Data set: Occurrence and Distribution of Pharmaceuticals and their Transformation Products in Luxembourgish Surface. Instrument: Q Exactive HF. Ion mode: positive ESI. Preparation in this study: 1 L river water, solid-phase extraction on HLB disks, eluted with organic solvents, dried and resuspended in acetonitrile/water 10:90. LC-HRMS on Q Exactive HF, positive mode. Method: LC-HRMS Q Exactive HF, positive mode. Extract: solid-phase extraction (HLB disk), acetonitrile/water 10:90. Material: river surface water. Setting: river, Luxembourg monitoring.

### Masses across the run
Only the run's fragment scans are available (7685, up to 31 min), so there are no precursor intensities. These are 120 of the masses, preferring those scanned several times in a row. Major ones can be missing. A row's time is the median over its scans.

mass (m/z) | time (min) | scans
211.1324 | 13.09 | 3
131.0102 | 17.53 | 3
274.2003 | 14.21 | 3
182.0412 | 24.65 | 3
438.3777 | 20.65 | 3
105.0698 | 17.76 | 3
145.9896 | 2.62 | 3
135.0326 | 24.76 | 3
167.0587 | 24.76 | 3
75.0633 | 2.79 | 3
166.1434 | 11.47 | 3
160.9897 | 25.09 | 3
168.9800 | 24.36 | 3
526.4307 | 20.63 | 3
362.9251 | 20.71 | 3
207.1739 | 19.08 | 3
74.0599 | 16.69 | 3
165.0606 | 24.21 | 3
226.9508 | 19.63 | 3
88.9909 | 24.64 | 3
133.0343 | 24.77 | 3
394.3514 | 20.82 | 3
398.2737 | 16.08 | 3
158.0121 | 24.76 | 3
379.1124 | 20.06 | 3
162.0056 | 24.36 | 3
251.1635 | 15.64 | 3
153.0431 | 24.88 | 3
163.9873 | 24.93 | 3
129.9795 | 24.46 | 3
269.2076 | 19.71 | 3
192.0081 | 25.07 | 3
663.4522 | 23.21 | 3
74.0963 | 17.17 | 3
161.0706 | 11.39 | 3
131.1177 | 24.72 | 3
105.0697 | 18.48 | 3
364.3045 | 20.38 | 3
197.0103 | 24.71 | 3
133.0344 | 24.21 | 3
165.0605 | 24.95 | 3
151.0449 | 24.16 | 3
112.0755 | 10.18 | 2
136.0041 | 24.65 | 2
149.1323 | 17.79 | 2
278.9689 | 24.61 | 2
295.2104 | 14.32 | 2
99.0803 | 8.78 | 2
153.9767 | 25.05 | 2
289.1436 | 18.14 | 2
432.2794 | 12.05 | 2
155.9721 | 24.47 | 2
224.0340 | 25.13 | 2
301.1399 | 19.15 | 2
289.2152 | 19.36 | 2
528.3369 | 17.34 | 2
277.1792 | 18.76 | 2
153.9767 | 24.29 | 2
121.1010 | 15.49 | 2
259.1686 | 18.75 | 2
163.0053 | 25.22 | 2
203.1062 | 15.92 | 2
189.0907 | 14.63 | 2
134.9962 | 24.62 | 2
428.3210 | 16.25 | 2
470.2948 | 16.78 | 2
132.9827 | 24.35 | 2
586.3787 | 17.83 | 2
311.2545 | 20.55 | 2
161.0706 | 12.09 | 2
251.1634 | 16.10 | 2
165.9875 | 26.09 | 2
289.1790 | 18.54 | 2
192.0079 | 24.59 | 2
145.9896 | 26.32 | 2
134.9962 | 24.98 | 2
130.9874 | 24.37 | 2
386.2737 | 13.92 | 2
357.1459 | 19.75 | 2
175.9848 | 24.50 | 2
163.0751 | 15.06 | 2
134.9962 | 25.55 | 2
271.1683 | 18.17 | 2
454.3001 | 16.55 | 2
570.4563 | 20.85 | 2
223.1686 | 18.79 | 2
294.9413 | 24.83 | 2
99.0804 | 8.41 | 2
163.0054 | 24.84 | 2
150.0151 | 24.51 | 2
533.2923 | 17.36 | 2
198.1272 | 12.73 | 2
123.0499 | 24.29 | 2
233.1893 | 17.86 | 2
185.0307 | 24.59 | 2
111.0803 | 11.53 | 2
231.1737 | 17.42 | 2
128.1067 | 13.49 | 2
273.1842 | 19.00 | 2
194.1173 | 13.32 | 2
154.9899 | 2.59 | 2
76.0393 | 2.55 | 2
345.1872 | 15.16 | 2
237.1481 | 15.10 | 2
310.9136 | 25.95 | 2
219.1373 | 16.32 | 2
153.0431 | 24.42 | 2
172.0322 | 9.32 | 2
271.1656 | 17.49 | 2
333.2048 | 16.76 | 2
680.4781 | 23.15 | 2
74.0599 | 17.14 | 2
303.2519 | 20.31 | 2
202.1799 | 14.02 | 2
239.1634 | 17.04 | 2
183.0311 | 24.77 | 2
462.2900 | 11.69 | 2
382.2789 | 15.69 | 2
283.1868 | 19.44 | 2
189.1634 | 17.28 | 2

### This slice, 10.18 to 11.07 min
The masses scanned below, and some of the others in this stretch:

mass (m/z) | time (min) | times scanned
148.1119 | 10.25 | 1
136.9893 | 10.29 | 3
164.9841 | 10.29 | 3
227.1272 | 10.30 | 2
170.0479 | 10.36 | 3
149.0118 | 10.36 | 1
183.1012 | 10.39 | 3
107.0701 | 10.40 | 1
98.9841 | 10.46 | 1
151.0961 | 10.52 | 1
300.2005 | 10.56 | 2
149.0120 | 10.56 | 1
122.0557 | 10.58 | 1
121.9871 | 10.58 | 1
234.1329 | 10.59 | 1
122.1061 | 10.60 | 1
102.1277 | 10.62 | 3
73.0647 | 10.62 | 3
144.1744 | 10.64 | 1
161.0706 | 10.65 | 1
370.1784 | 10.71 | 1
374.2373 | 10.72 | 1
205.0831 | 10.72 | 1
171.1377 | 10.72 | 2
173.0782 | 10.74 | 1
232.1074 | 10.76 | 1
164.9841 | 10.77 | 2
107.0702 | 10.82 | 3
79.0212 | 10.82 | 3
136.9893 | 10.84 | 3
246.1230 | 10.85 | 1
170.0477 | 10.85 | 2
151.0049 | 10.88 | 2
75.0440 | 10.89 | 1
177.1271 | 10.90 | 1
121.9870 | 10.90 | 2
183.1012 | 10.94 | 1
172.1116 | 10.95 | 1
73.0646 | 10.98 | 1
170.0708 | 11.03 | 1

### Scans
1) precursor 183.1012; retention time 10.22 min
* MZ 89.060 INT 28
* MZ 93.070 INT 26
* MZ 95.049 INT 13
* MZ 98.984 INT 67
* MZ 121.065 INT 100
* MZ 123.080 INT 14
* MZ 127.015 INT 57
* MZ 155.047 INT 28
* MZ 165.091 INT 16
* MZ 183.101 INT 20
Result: C10H15O3+; most likely C10H14O3 as [M+H]+. No structure assigned.
Peaks:
  183.101 = precursor
  165.091 = C10H13O2+ (H2O lost)
  123.080 = C8H11O+ (C2H4O2 lost)
  121.065 = C8H9O+ (C2H6O2 lost)
  95.049 = C6H7O+ (C4H8O2 lost)
  93.070 = C7H9+ (C3H6O3 lost)
  89.060 = C4H9O2+ (C6H6O lost)
Ranked candidates for C10H14O3 [M+H]+:
  2-(2-phenoxyethoxy)ethanol, OCCOCCOc1ccccc1 (22%)
  none of these (78%)

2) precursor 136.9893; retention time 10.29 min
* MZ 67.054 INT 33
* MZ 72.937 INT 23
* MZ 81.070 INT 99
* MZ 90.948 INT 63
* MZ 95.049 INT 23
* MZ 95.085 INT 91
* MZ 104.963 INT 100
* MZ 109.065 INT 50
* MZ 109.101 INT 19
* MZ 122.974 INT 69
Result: Probably not a sample metabolite as such: iron adduct ion, FeC2H9O3+.

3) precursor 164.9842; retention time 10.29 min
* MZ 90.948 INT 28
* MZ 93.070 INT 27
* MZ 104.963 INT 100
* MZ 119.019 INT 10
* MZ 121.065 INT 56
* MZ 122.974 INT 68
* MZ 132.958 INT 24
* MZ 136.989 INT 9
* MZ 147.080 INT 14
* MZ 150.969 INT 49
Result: Probably not a sample metabolite as such: iron adduct ion, FeC3H9O4+.

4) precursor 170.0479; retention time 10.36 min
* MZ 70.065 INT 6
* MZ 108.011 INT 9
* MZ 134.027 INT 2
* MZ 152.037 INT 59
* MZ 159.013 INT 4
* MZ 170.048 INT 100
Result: Tentatively 2-(2-hydroxyethylamino)ethanesulfonic acid, O=S(=O)(O)CCNCCO (C4H11NO4S, [M+H]+).
Peaks:
  170.048 = precursor
  152.037 = C4H10NO3S+ (H2O lost)
  134.027 = C4H8NO2S+ (2 H2O lost)
  108.011 = C2H6NO2S+ (C2H6O2 lost)
  70.065 = C4H8N+
Ranked candidates for C4H11NO4S [M+H]+:
  2-(2-hydroxyethylamino)ethanesulfonic acid, O=S(=O)(O)CCNCCO (58%)
  none of these (42%)

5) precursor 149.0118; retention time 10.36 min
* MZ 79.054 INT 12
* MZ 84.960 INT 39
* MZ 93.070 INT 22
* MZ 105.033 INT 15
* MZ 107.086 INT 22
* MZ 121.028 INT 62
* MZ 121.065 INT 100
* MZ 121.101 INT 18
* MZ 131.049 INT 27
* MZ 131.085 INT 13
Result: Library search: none. Formula: undetermined.

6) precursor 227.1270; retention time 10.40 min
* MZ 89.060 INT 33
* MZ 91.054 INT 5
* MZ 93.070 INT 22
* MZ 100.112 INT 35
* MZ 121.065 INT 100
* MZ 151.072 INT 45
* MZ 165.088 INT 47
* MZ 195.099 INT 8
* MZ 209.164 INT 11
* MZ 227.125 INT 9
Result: C12H19O4+; most likely C12H18O4 as [M+H]+. No structure assigned.
Peaks:
  227.125 = precursor
  121.065 = C8H9O+ (C4H10O3 lost)
  93.070 = C7H9+ (C5H10O4 lost)
  91.054 = C7H7+ (C5H12O4 lost)
  89.060 = C4H9O2+ (C8H10O2 lost)
Ranked candidates for C12H18O4 [M+H]+:
  2-[2-(2-phenoxyethoxy)ethoxy]ethanol, OCCOCCOCCOc1ccccc1 (13%)
  none of these (87%)

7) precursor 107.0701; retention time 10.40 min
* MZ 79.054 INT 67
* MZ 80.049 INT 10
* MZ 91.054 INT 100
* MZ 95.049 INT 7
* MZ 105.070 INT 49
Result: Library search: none. Formula: undetermined.

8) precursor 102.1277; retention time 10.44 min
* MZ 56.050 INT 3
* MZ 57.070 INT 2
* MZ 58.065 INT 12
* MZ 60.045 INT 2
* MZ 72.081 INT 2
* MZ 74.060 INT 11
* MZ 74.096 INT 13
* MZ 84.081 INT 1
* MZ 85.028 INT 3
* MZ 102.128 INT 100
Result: Tentatively Triethylamine, CCN(CC)CC (C6H15N, [M+H]+).
Peaks:
  102.128 = precursor
  74.096 = C4H12N+ (C2H4 lost)
  72.081 = C4H10N+ (C2H6 lost)
  58.065 = C3H8N+ (C3H8 lost)
  57.070 = C4H9+ (C2H7N lost)
Ranked candidates for C6H15N [M+H]+:
  Triethylamine, CCN(CC)CC (56%)
  none of these (44%)

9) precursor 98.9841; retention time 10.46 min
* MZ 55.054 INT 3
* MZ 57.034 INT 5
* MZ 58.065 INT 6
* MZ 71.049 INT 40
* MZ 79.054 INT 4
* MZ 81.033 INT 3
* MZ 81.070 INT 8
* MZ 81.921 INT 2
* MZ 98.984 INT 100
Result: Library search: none. Formula: undetermined.

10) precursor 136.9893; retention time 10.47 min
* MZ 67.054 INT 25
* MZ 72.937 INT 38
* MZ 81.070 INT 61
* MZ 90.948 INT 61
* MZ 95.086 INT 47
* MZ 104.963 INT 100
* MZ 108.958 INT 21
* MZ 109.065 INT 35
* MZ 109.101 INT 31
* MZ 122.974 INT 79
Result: Probably not a sample metabolite as such: iron adduct ion, FeC2H9O3+.

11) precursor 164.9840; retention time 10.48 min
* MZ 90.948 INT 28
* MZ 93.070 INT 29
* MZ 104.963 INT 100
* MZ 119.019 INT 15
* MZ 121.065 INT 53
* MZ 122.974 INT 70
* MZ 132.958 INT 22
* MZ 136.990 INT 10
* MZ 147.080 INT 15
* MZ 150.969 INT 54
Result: Probably not a sample metabolite as such: iron adduct ion, FeC3H9O4+.

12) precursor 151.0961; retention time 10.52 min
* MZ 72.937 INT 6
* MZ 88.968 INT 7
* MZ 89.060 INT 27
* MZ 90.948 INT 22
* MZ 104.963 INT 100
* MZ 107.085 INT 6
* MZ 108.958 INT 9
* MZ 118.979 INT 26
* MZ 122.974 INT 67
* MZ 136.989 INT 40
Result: C6H15O4+; most likely C6H14O4 as [M+H]+. No structure assigned. Some main peaks are unassigned, so the spectrum may be mixed.

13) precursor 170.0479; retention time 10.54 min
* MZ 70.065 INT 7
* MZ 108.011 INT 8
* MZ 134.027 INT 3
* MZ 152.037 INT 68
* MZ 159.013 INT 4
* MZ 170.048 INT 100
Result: Tentatively 2-(2-hydroxyethylamino)ethanesulfonic acid, O=S(=O)(O)CCNCCO (C4H11NO4S, [M+H]+). Class: Organic sulfonic acids and derivatives.
Peaks:
  170.048 = precursor
  152.037 = C4H10NO3S+ (H2O lost)
  134.027 = C4H8NO2S+ (2 H2O lost)
  108.011 = C2H6NO2S+ (C2H6O2 lost)
  70.065 = C4H8N+
Ranked candidates for C4H11NO4S [M+H]+:
  2-(2-hydroxyethylamino)ethanesulfonic acid, O=S(=O)(O)CCNCCO (58%)
  none of these (42%)

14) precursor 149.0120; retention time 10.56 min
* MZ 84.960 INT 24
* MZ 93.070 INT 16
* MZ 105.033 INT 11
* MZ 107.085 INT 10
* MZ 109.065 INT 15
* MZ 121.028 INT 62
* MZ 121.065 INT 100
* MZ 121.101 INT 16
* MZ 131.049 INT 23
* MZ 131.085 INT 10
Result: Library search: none. Formula: undetermined.

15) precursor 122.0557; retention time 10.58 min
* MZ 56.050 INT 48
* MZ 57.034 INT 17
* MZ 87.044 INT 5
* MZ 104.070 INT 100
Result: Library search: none. Formula: undetermined. By mass alone: 56.050 C3H6N+.

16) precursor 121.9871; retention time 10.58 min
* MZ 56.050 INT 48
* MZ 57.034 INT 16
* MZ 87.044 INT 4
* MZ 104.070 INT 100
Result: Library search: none. Formula: undetermined.

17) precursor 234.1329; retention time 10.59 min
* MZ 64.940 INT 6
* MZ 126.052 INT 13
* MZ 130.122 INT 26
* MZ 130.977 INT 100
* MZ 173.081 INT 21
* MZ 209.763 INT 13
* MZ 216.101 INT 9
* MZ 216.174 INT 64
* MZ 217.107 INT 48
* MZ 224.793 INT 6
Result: Ion formula probably C10H20NO5+. A better scan would help confirm this.

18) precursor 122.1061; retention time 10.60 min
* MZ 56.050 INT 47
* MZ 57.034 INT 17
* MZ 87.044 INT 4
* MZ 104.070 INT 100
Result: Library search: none. Formula: undetermined.

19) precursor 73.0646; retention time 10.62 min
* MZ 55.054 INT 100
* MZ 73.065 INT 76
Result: C4H9O+; most likely C4H8O as [M+H]+. No structure assigned. Class: Organooxygen compounds.
Peaks:
  73.065 = precursor
  55.054 = C4H7+ (H2O lost)
Ranked candidates for C4H8O [M+H]+:
  Butanone, CCC(C)=O (47%)
  2-methylpropanal, CC(C)C=O (11%)
  none of these (42%)

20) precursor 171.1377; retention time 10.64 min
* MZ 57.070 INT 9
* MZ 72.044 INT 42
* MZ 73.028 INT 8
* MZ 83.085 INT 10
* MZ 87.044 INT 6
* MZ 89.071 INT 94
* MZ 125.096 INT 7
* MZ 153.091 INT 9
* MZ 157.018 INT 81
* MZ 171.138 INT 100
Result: C10H19O2+; most likely C10H18O2 as [M+H]+. No structure assigned.

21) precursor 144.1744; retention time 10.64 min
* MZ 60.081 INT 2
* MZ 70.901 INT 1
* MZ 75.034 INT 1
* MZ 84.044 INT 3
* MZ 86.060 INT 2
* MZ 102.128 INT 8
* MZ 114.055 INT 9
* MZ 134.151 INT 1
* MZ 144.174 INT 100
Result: Ion formula C9H22N+; adduct and structure open.

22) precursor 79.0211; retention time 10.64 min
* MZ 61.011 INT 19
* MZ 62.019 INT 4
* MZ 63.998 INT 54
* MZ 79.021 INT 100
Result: C2H6OS, seen as [M+H]+; assigned to Dimethyl sulfoxide, C[S+](C)[O-].
Peaks:
  79.021 = precursor
  61.011 = C2H5S+ (H2O lost)
Ranked candidates for C2H6OS [M+H]+:
  Dimethyl sulfoxide, C[S+](C)[O-] (90%)
  none of these (10%)

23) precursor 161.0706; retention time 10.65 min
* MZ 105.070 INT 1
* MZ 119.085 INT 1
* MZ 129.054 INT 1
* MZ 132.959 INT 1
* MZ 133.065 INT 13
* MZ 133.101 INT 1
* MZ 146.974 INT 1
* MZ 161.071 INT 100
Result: C9H9N2O+; most likely C9H8N2O as [M+H]+. No structure assigned.

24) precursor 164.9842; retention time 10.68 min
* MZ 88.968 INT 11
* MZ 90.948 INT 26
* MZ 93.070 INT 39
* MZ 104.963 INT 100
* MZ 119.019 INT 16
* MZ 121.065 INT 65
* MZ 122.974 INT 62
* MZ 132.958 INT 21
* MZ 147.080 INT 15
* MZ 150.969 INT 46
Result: Probably not a sample metabolite as such: iron adduct ion, FeC3H9O4+.

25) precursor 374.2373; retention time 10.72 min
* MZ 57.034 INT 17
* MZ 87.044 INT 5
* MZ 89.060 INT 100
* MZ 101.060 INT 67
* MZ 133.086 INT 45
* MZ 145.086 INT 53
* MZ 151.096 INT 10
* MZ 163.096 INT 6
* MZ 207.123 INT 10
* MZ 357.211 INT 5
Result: Tentatively 1,3-bis[2-[2-(2-hydroxyethoxy)ethoxy]ethoxy]propan-2-ol, OCCOCCOCCOCC(O)COCCOCCOCCO or a related isomer (C15H32O9, [M+NH4]+). Class: Glycerolipids.
Peaks:
  357.211 = C15H33O9+ (NH3 lost)
  163.096 = C7H15O4+
  151.096 = C6H15O4+
  145.086 = C7H13O3+
  133.086 = C6H13O3+
  101.060 = C5H9O2+
  89.060 = C4H9O2+
  87.044 = C4H7O2+
  57.034 = C3H5O+
Ranked candidates for C15H32O9 [M+NH4]+:
  1,3-bis[2-[2-(2-hydroxyethoxy)ethoxy]ethoxy]propan-2-ol, OCCOCCOCCOCC(O)COCCOCCOCCO (32%)
  OCCOCCOCC(COCCOCCO)OCCOCCO (7%)
  OCCOCCOCCOCCOCCOCCOCC(O)CO (4%)
  none of these (57%)

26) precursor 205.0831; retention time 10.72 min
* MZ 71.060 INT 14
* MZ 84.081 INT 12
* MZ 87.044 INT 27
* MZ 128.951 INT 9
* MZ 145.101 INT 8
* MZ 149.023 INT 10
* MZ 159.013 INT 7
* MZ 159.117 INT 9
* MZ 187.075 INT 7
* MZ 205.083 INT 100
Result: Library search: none. Tentative formulas, best first: C7H13N2O5+ 0.13. By mass alone: 87.044 C4H7O2+, 84.081 C5H10N+, 71.060 C3H7N2+. Commonly read as 84.081 (lysine or pipecolate immonium), though other structures fit.

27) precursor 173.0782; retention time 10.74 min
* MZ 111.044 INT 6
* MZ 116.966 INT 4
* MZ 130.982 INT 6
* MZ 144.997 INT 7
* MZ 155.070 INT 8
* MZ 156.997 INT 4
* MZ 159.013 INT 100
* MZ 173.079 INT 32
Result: Ion formula probably C6H14NaO4+. Another ion of the same compound would help confirm this. Some main peaks are unassigned, so the spectrum may be mixed.

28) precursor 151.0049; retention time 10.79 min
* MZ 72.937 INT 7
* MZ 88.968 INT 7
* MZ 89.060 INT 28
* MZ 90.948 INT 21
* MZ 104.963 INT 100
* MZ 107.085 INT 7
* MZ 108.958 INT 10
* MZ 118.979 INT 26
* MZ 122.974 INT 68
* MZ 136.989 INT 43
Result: Likely inorganic or metal-containing ion.

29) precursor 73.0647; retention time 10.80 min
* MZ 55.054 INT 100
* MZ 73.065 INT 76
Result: C4H9O+; most likely C4H8O as [M+H]+. No structure assigned. Class: Organooxygen compounds.
Peaks:
  73.065 = precursor
  55.054 = C4H7+ (H2O lost)
Ranked candidates for C4H8O [M+H]+:
  Butanone, CCC(C)=O (47%)
  2-methylpropanal, CC(C)C=O (11%)
  none of these (42%)

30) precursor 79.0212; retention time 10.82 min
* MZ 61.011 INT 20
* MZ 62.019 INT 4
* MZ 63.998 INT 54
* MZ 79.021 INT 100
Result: C2H6OS, seen as [M+H]+; assigned to Dimethyl sulfoxide, C[S+](C)[O-].
Peaks:
  79.021 = precursor
  61.011 = C2H5S+ (H2O lost)
Ranked candidates for C2H6OS [M+H]+:
  Dimethyl sulfoxide, C[S+](C)[O-] (90%)
  none of these (10%)

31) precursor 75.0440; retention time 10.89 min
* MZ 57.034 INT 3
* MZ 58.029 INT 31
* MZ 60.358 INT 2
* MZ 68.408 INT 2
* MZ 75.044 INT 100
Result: C3H7O2+; most likely C3H6O2 as [M+H]+. No structure assigned.

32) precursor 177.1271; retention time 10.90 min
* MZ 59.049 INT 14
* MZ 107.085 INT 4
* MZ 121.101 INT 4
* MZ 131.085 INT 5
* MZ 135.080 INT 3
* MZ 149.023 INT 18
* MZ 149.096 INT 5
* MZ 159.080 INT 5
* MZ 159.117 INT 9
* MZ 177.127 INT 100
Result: Ion formula C12H17O+; adduct and structure open.
Peaks:
  177.127 = precursor
  159.117 = C12H15+ (H2O lost)
  149.096 = C10H13O+ (C2H4 lost)
  135.080 = C9H11O+ (C3H6 lost)
  131.085 = C10H11+ (C2H6O lost)
  121.101 = C9H13+ (C3H4O lost)
  107.085 = C8H11+ (C4H6O lost)
  59.049 = C3H7O+ (C9H10 lost)

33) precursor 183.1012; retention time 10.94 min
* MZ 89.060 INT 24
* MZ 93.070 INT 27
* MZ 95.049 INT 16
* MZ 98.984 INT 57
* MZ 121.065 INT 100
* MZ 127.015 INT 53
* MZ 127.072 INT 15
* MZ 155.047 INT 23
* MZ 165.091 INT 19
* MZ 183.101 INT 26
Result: C10H15O3+; most likely C10H14O3 as [M+H]+. No structure assigned.
Peaks:
  183.101 = precursor
  165.091 = C10H13O2+ (H2O lost)
  121.065 = C8H9O+ (C2H6O2 lost)
  95.049 = C6H7O+ (C4H8O2 lost)
  93.070 = C7H9+ (C3H6O3 lost)
  89.060 = C4H9O2+ (C6H6O lost)
Ranked candidates for C10H14O3 [M+H]+:
  2-(2-phenoxyethoxy)ethanol, OCCOCCOc1ccccc1 (22%)
  none of these (78%)

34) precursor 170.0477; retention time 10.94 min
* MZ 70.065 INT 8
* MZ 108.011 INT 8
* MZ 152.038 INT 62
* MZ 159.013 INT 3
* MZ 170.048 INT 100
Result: Tentatively 2-(2-hydroxyethylamino)ethanesulfonic acid, O=S(=O)(O)CCNCCO (C4H11NO4S, [M+H]+). Class: Organic sulfonic acids and derivatives.
Peaks:
  170.048 = precursor
  152.038 = C4H10NO3S+ (H2O lost)
  108.011 = C2H6NO2S+ (C2H6O2 lost)
  70.065 = C4H8N+
Ranked candidates for C4H11NO4S [M+H]+:
  2-(2-hydroxyethylamino)ethanesulfonic acid, O=S(=O)(O)CCNCCO (58%)
  none of these (42%)

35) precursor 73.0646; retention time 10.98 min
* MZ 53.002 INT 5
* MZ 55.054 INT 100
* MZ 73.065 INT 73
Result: C4H9O+; most likely C4H8O as [M+H]+. No structure assigned. Class: Organooxygen compounds.
Peaks:
  73.065 = precursor
  55.054 = C4H7+ (H2O lost)
Ranked candidates for C4H8O [M+H]+:
  Butanone, CCC(C)=O (47%)
  2-methylpropanal, CC(C)C=O (11%)
  none of these (42%)

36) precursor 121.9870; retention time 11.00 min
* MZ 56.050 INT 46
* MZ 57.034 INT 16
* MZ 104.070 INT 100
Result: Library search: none. Formula: undetermined.

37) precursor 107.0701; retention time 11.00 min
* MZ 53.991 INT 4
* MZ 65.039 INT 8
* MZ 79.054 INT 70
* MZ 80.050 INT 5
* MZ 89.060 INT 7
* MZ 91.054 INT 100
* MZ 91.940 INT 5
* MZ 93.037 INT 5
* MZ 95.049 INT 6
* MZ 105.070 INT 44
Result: Ion formula C4H11O3+; adduct and structure open. A better scan would help confirm this.

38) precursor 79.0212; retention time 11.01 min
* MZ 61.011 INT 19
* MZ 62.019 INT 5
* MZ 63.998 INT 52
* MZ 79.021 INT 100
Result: C2H6OS, seen as [M+H]+; assigned to Dimethyl sulfoxide, C[S+](C)[O-].
Peaks:
  79.021 = precursor
  61.011 = C2H5S+ (H2O lost)
Ranked candidates for C2H6OS [M+H]+:
  Dimethyl sulfoxide, C[S+](C)[O-] (90%)
  none of these (10%)

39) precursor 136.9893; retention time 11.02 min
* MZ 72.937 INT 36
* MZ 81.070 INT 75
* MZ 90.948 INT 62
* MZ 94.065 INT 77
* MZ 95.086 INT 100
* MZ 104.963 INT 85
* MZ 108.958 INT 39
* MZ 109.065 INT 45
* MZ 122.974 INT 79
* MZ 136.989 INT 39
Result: Probably not a sample metabolite as such: iron adduct ion, FeC2H9O3+. A better scan would help confirm this.

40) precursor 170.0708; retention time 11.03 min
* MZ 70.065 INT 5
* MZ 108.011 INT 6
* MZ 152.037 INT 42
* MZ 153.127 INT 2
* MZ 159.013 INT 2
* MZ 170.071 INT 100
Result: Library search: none. Tentative formulas, best first: C10H8N3+ 0.69. If right, neutral C10H7N3, [M+H]+.

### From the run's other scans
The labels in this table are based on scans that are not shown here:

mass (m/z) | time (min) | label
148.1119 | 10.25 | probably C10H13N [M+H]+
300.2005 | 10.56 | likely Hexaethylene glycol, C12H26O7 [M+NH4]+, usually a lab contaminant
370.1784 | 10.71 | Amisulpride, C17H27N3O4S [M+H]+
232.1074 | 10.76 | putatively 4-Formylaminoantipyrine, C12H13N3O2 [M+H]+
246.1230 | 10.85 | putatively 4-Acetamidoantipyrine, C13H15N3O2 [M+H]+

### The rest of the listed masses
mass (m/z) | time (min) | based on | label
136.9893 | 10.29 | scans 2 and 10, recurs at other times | probably an iron adduct ion (perhaps background, or a peak's tail)
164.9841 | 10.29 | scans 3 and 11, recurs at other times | probably an iron adduct ion (perhaps background, or a peak's tail)
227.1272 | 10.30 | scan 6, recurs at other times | probably C12H18O4 [M+H]+ (perhaps background, or a peak's tail)
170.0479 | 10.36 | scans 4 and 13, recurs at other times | tentatively 2-(2-hydroxyethylamino)ethanesulfonic acid, C4H11NO4S [M+H]+ (perhaps background, or a peak's tail)
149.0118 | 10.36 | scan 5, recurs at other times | unlabelled (perhaps background, or a peak's tail)
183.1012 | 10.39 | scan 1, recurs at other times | probably C10H14O3 [M+H]+ (perhaps background, or a peak's tail)
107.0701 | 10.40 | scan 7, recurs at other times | unlabelled (perhaps background, or a peak's tail)
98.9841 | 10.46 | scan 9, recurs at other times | unlabelled (perhaps background, or a peak's tail)
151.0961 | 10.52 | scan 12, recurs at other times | probably C6H14O4 [M+H]+ (the spectrum may be mixed) (perhaps background, or a peak's tail)
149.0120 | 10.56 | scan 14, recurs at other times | unlabelled (perhaps background, or a peak's tail)
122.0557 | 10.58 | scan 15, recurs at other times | unlabelled (perhaps background, or a peak's tail)
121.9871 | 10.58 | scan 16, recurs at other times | unlabelled (perhaps background, or a peak's tail)
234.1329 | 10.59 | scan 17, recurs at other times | tentatively C10H20NO5+ (perhaps background, or a peak's tail)
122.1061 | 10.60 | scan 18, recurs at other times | unlabelled (perhaps background, or a peak's tail)
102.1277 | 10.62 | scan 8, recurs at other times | tentatively Triethylamine, C6H15N [M+H]+, usually a lab contaminant (perhaps background, or a peak's tail)
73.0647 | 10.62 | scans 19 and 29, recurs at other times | probably C4H8O [M+H]+ (perhaps background, or a peak's tail)
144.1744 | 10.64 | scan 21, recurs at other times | probably C9H22N+ (perhaps background, or a peak's tail)
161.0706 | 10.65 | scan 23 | probably C9H8N2O [M+H]+
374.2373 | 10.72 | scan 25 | tentatively 1,3-bis[2-[2-(2-hydroxyethoxy)ethoxy]ethoxy]propan-2-ol or an isomer, C15H32O9 [M+NH4]+, usually a lab contaminant
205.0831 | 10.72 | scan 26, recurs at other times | unlabelled (perhaps background, or a peak's tail)
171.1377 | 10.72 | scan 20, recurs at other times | probably C10H18O2 [M+H]+ (perhaps background, or a peak's tail)
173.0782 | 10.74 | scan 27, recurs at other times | tentatively C6H14NaO4+ (the spectrum may be mixed) (perhaps background, or a peak's tail)
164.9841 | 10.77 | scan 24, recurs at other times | probably an iron adduct ion (perhaps background, or a peak's tail)
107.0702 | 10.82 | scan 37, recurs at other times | probably C4H11O3+ (perhaps background, or a peak's tail)
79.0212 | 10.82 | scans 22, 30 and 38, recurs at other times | Dimethyl sulfoxide, C2H6OS [M+H]+, usually a lab contaminant (perhaps background, or a peak's tail)
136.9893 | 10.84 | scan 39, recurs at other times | probably an iron adduct ion (perhaps background, or a peak's tail)
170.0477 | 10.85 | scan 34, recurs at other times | tentatively 2-(2-hydroxyethylamino)ethanesulfonic acid, C4H11NO4S [M+H]+ (perhaps background, or a peak's tail)
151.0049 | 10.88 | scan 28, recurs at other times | probably an inorganic or metal-containing ion (perhaps background, or a peak's tail)
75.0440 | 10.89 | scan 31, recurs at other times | probably C3H6O2 [M+H]+ (perhaps background, or a peak's tail)
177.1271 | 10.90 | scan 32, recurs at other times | C12H17O+ (perhaps background, or a peak's tail)
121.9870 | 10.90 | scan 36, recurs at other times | unlabelled (perhaps background, or a peak's tail)
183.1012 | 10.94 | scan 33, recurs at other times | probably C10H14O3 [M+H]+ (perhaps background, or a peak's tail)
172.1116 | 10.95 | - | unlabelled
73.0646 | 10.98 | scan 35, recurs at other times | probably C4H8O [M+H]+ (perhaps background, or a peak's tail)
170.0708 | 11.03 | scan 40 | unlabelled